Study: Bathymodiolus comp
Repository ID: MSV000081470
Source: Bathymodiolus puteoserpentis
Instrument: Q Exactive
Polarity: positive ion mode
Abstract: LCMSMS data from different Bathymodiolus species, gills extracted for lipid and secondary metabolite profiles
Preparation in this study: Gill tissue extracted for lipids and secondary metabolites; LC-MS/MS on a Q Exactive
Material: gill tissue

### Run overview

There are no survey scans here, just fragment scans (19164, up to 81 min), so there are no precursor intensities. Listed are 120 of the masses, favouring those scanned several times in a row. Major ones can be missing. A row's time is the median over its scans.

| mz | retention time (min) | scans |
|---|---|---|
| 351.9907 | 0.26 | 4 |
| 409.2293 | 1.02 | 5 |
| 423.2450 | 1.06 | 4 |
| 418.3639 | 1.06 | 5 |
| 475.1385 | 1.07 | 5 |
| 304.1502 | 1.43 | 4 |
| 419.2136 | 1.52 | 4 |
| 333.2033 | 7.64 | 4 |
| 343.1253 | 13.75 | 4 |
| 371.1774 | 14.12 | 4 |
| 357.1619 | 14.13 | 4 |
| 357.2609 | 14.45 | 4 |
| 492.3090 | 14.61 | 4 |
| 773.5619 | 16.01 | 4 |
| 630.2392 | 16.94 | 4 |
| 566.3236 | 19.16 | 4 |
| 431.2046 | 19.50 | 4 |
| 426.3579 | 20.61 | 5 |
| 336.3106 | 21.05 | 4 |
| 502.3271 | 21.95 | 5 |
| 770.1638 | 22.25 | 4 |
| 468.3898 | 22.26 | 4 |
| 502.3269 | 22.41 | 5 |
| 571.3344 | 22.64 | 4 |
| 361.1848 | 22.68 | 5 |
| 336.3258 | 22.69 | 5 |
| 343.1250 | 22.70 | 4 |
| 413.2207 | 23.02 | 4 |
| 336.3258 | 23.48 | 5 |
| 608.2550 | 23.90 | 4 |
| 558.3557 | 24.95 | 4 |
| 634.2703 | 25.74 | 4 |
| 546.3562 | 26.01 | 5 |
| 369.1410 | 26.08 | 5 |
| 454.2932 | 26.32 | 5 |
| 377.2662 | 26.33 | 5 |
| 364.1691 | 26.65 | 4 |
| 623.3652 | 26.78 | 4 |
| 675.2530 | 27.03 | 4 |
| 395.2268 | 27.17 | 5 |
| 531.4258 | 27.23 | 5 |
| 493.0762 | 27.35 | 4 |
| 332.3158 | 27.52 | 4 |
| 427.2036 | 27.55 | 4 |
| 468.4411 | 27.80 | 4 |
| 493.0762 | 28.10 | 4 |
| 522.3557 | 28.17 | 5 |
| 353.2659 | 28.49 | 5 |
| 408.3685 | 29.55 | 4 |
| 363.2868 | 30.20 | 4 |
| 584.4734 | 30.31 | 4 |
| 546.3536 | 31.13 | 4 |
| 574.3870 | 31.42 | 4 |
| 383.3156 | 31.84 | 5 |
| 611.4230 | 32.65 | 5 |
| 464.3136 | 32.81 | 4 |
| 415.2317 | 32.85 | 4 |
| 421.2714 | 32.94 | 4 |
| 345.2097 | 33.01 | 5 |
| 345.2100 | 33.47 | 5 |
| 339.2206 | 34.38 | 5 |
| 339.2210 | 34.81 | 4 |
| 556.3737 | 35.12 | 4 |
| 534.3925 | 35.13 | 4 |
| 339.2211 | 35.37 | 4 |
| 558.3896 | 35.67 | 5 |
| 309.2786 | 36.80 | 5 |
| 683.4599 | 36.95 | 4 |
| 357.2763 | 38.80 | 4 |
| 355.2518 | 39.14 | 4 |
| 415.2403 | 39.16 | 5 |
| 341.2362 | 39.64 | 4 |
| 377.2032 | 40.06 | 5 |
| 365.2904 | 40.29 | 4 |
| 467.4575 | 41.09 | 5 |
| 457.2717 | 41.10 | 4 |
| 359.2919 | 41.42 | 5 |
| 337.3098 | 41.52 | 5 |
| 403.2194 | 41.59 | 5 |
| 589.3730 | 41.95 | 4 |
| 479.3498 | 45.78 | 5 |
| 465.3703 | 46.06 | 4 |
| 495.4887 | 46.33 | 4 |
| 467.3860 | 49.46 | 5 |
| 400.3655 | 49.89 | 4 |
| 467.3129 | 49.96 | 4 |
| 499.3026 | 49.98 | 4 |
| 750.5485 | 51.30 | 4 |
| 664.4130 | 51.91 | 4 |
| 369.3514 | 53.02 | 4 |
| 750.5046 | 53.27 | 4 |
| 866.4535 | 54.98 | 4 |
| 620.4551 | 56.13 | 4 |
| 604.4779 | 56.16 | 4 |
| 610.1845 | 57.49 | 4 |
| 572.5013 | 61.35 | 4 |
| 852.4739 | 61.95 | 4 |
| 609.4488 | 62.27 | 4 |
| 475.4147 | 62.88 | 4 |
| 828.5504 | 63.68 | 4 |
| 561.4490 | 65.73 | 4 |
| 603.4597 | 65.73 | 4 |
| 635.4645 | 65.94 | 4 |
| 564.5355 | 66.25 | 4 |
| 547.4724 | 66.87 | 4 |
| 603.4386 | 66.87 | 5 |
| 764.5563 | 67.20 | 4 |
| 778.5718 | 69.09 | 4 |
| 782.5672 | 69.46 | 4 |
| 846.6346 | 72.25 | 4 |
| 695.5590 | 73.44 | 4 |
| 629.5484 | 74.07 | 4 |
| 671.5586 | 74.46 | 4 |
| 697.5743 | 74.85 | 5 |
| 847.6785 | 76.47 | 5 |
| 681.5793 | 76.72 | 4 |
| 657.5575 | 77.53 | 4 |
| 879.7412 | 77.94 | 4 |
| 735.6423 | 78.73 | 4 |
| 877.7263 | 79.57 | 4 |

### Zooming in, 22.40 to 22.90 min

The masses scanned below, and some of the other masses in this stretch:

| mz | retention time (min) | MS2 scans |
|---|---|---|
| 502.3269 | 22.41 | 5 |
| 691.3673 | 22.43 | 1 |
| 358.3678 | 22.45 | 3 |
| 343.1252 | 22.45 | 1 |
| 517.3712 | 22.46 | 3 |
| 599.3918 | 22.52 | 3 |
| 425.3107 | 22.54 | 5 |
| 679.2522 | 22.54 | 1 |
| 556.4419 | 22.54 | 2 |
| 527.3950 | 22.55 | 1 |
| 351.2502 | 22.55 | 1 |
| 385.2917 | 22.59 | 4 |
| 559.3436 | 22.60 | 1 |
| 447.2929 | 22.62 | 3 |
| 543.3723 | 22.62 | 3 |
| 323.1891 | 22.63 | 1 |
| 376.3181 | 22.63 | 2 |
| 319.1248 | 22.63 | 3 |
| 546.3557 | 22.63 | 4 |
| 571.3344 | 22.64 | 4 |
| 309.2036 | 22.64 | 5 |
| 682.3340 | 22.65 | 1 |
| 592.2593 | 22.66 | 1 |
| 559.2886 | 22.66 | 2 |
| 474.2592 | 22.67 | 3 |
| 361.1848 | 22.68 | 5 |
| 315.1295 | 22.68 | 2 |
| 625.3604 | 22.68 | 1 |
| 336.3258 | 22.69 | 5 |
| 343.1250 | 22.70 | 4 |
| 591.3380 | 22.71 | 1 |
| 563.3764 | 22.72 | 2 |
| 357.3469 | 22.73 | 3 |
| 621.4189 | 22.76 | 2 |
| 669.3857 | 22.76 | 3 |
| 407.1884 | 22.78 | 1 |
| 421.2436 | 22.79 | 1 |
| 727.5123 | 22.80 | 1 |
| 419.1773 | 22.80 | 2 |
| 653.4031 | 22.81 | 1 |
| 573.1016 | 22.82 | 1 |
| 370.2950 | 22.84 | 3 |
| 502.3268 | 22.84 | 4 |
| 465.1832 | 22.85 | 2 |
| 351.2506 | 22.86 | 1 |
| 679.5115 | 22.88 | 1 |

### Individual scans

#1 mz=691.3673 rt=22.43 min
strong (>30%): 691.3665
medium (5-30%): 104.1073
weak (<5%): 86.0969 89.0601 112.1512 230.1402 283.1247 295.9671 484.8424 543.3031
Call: Low-mass fragments fit 104.1073 C5H14NO+, 89.0601 C4H9O2+, 86.0969 C5H12N+. Often a marker: 104.1073 (choline), 86.0969 (leucine or isoleucine immonium); isomers are possible. No formula scored well. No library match.

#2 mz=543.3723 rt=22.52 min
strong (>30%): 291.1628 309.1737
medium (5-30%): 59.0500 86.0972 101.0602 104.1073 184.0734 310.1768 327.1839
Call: Low-mass fragments fit 104.1073 C5H14NO+, 101.0602 C5H9O2+, 86.0972 C5H12N+. Often a marker: 104.1073 (choline); isomers are possible. No formula scored well. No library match.

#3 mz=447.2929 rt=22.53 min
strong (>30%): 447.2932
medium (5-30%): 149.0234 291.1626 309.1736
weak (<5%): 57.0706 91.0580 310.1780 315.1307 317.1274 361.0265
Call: Composition C21H44NaO8+; not identified further. This ion alone may not settle the call.

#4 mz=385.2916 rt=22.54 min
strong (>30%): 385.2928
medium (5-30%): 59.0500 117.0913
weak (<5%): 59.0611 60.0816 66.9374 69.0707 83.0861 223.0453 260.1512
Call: Tentatively 3,6,9,12-Tetraoxatetracosan-1-ol, CCCCCCCCCCCCOCCOCCOCCOCCO or a related isomer (C20H42O5, [M+Na]+). This ion alone may not settle the call. Estimated probability 0.51.
Assigned peaks: 385.2928: C20H42NaO5+ precursor; 117.0913: C6H13O2+; 83.0861: C6H11+; 69.0707: C5H9+; 59.0500: C3H7O+

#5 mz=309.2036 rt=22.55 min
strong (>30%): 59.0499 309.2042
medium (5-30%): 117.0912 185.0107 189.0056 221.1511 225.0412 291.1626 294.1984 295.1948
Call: Ion formula probably C16H30NaO4+. Estimated probability 0.59.
Assigned peaks: 309.2042: C16H30NaO4+ precursor; 221.1511: C12H22NaO2+ (C4H8O2 lost); 117.0912: C6H13O2+ (C10H17NaO2 lost); 59.0499: C3H7O+

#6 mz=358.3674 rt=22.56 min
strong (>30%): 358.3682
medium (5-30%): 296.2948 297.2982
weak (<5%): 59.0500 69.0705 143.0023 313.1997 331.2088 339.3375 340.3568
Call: Composition C22H48NO2+; not identified further. Estimated probability 0.92.
Assigned peaks: 358.3682: C22H48NO2+ precursor; 296.2948: C19H38NO+; 69.0705: C5H9+; 59.0500: C3H7O+

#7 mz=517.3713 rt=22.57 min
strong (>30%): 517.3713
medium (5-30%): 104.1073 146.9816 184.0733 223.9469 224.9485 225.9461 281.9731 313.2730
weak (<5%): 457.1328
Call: Low-mass fragments fit 104.1073 C5H14NO+. Often a marker: 104.1073 (choline); isomers are possible. No formula scored well. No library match.

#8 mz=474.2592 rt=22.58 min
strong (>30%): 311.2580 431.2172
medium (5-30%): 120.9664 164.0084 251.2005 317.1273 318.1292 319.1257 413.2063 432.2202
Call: A weak lead: LPE 16:1, C21H42NO7P, [M+Na]+. Estimated probability 0.51.
Assigned peaks: 431.2172: C19H37NaO7P+ (C2H5N lost); 413.2063: C19H35NaO6P+ (C2H7NO lost); 311.2580: C19H35O3+ (C2H7NNaO4P lost); 251.2005: C16H27O2+; 164.0084: C2H8NNaO4P+

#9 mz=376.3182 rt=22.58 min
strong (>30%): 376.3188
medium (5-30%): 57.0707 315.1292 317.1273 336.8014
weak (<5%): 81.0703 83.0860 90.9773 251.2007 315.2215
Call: Composition C22H43NNaO2+; not identified further. This ion alone may not settle the call.

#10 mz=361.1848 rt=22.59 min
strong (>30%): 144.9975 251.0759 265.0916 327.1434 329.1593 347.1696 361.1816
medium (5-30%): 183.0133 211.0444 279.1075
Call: Losses from the precursor: CH4O to 329.1593. No formula scored well. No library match.

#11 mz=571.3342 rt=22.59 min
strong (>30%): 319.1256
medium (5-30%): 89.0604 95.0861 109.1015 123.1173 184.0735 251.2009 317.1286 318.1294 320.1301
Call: Low-mass fragments fit 123.1173 C9H15+, 109.1015 C8H13+, 95.0861 C7H11+, 89.0604 C4H9O2+. No formula scored well. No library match.

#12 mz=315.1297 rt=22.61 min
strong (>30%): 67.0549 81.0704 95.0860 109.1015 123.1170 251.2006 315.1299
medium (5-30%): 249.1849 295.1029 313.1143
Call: Low-mass fragments fit 109.1015 C8H13+, 95.0860 C7H11+, 81.0704 C6H9+, 67.0549 C5H7+. No formula scored well. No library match.

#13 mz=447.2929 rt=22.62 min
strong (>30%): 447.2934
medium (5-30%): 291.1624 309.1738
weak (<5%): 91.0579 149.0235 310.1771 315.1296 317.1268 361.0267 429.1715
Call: Composition C21H44NaO8+; not identified further. This ion alone may not settle the call.

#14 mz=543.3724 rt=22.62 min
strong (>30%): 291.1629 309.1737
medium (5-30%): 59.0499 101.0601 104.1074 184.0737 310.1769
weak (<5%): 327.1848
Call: Low-mass fragments fit 104.1074 C5H14NO+, 101.0601 C5H9O2+, 59.0499 C3H7O+. No formula scored well. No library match.

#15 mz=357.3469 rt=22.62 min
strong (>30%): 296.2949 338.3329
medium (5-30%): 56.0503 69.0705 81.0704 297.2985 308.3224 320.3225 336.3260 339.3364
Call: Low-mass fragments fit 81.0704 C6H9+, 69.0705 C5H9+. No formula scored well. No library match.

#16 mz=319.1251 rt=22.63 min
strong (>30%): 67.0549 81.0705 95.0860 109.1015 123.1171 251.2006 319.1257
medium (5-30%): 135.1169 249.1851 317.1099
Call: Low-mass fragments fit 135.1169 C10H15+, 123.1171 C9H15+, 109.1015 C8H13+, 95.0860 C7H11+, 81.0705 C6H9+, 67.0549 C5H7+. No formula scored well. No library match.

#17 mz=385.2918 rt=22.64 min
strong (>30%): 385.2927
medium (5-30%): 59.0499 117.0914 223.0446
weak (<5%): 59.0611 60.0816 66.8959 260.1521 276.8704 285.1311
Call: Ion formula probably C20H42NaO5+. This ion alone may not settle the call.

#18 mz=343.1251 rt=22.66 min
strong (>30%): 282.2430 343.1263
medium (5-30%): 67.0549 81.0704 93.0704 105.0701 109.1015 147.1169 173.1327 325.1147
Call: Losses from the precursor: H2O to 325.1147. Low-mass fragments fit 147.1169 C11H15+, 109.1015 C8H13+, 105.0701 C8H9+, 93.0704 C7H9+, 81.0704 C6H9+, 67.0549 C5H7+. No formula scored well. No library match.

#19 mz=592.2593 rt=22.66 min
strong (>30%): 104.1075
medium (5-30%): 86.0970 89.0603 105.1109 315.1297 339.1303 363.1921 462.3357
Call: Low-mass fragments fit 104.1075 C5H14NO+, 89.0603 C4H9O2+, 86.0970 C5H12N+. Often a marker: 104.1075 (choline); isomers are possible. No formula scored well. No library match.

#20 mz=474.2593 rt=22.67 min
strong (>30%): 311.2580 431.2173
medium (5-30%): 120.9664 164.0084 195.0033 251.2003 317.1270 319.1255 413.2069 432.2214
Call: A weak lead: LPE 16:1, C21H42NO7P, [M+Na]+. Estimated probability 0.51.
Assigned peaks: 431.2173: C19H37NaO7P+ (C2H5N lost); 413.2069: C19H35NaO6P+ (C2H7NO lost); 311.2580: C19H35O3+ (C2H7NNaO4P lost); 195.0033: C3H9NaO6P+; 164.0084: C2H8NNaO4P+

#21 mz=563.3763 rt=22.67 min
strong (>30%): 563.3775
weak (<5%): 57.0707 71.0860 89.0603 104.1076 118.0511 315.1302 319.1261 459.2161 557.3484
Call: Composition C27H56NaO10+; not identified further. This ion alone may not settle the call.

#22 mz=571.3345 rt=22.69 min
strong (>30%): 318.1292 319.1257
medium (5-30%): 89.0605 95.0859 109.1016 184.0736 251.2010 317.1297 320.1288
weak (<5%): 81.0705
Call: Low-mass fragments fit 109.1016 C8H13+, 95.0859 C7H11+, 89.0605 C4H9O2+. No formula scored well. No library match.

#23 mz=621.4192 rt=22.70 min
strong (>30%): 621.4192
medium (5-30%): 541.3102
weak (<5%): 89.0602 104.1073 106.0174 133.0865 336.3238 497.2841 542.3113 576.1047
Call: Composition C30H62NaO11+; not identified further. This ion alone may not settle the call.

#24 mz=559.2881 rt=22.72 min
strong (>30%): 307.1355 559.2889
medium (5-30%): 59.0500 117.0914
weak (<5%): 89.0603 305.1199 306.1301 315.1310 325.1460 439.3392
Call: Low-mass fragments fit 117.0914 C6H13O2+, 89.0603 C4H9O2+. No formula scored well. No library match.

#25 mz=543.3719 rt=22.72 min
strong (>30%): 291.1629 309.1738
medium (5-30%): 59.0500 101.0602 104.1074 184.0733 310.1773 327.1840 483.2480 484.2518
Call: Low-mass fragments fit 104.1074 C5H14NO+, 101.0602 C5H9O2+. Often a marker: 104.1074 (choline); isomers are possible. No formula scored well. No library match.

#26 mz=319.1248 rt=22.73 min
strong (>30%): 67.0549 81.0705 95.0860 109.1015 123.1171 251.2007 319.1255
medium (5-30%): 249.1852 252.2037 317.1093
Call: Low-mass fragments fit 123.1171 C9H15+, 109.1015 C8H13+, 95.0860 C7H11+, 81.0705 C6H9+, 67.0549 C5H7+. No formula scored well. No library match.

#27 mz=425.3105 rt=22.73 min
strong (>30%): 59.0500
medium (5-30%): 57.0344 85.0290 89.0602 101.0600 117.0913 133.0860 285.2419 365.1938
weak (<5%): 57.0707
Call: [M+H]+ of C21H44O8; best candidate, uncertain: PPG (7), CC(O)COC(C)COC(C)COC(C)COC(C)COC(C)COC(C)CO. Estimated probability 0.70. Class: Organooxygen compounds.
Candidates for C21H44O8 [M+H]+, with the chance of each: PPG (7), CC(O)COC(C)COC(C)COC(C)COC(C)COC(C)COC(C)CO, p=70%; something else, p=30%
Assigned peaks: 133.0860: C6H13O3+; 117.0913: C6H13O2+; 101.0600: C5H9O2+; 89.0602: C4H9O2+; 85.0290: C4H5O2+; 59.0500: C3H7O+; 57.0707: C4H9+; 57.0344: C3H5O+

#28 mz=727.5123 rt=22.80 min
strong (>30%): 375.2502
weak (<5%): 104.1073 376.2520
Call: Composition C42H72NaO8+; not identified further. This ion alone may not settle the call.

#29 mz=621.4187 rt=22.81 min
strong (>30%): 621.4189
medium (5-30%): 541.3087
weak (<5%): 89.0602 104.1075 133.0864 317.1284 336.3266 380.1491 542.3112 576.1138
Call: Composition C30H62NaO11+; not identified further. This ion alone may not settle the call.

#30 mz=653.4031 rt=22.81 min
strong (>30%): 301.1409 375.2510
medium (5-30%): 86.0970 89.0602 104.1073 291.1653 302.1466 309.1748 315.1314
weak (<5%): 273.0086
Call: Low-mass fragments fit 104.1073 C5H14NO+, 89.0602 C4H9O2+, 86.0970 C5H12N+. Often a marker: 104.1073 (choline); isomers are possible. No formula scored well. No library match.

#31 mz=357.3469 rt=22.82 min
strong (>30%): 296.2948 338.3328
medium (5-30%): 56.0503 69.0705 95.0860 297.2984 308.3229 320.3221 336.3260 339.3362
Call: Low-mass fragments fit 95.0860 C7H11+, 69.0705 C5H9+, 56.0503 C3H6N+. No formula scored well. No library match.

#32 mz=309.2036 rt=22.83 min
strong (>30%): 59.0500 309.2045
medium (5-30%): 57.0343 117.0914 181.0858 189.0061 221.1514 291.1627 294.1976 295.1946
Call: Ion formula probably C16H30NaO4+. Estimated probability 0.59.
Assigned peaks: 309.2045: C16H30NaO4+ precursor; 221.1514: C12H22NaO2+ (C4H8O2 lost); 117.0914: C6H13O2+ (C10H17NaO2 lost); 59.0500: C3H7O+; 57.0343: C3H5O+

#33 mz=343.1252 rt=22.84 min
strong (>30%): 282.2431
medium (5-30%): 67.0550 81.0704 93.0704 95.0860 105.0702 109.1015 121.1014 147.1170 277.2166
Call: Low-mass fragments fit 147.1170 C11H15+, 121.1014 C9H13+, 109.1015 C8H13+, 105.0702 C8H9+, 95.0860 C7H11+, 93.0704 C7H9+, 81.0704 C6H9+, 67.0550 C5H7+. No formula scored well. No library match.

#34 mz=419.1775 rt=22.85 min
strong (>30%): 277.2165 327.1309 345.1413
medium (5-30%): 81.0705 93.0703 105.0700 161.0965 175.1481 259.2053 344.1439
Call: Low-mass fragments fit 105.0700 C8H9+, 93.0703 C7H9+, 81.0705 C6H9+. No formula scored well. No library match.

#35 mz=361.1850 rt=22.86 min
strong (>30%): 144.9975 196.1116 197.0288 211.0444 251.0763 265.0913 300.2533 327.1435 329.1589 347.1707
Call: Losses from the precursor: CH4O to 329.1589. No formula scored well. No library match.

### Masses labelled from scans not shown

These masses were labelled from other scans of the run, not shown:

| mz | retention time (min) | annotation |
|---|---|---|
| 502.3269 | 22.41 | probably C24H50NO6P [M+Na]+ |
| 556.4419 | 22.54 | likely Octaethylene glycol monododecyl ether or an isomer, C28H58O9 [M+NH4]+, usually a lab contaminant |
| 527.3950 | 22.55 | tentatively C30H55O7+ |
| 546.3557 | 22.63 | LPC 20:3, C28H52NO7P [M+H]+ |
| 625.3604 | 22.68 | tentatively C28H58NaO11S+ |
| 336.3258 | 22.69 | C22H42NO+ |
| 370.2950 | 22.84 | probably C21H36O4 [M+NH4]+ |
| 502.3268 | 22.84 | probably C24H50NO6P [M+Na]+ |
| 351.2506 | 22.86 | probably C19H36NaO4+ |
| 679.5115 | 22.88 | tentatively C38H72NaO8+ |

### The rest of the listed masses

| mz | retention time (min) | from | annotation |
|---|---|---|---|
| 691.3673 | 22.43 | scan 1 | no label |
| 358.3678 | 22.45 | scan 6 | C22H48NO2+ |
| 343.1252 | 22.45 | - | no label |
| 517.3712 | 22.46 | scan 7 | no label |
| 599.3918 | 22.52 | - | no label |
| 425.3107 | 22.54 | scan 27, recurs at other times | tentatively PPG (7), C21H44O8 [M+H]+, usually a lab contaminant (perhaps background, or a peak's tail) |
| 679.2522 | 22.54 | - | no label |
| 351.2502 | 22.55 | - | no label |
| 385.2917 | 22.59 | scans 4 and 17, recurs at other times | tentatively 3,6,9,12-Tetraoxatetracosan-1-ol or an isomer, C20H42O5 [M+Na]+, usually a lab contaminant (perhaps background, or a peak's tail) |
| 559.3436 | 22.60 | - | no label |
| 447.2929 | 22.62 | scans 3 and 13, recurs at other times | probably C21H44NaO8+ (perhaps background, or a peak's tail) |
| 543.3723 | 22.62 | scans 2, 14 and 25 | no label |
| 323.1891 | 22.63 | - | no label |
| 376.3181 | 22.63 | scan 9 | probably C22H43NNaO2+ |
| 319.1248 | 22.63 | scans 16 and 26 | no label |
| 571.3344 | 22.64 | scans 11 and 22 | no label |
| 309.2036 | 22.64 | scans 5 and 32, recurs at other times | tentatively C16H30NaO4+ (perhaps background, or a peak's tail) |
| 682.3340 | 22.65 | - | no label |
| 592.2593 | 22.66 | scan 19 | no label |
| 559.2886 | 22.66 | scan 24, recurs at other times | no label (perhaps background, or a peak's tail) |
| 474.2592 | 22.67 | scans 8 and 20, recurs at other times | tentatively LPE 16:1, C21H42NO7P [M+Na]+ (perhaps background, or a peak's tail) |
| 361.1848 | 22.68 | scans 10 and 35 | no label |
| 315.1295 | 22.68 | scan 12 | no label |
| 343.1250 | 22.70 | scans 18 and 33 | no label |
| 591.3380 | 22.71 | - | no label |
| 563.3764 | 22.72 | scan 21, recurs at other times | probably C27H56NaO10+ (perhaps background, or a peak's tail) |
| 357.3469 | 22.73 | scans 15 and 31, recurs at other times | no label (perhaps background, or a peak's tail) |
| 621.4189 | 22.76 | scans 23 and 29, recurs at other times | probably C30H62NaO11+ (perhaps background, or a peak's tail) |
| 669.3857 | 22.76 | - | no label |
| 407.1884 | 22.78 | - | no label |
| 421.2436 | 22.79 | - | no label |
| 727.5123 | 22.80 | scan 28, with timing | probably [2M+Na]+ of the molecule that gives 370.2950 (C21H36O4) |
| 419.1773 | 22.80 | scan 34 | no label |
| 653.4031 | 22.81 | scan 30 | no label |
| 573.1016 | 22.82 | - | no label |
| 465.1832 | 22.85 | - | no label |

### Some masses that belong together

- At 22.84 min, 2 masses probably come from one molecule, C21H36O4: 370.2950 [M+NH4]+ and 727.5123 [2M+Na]+.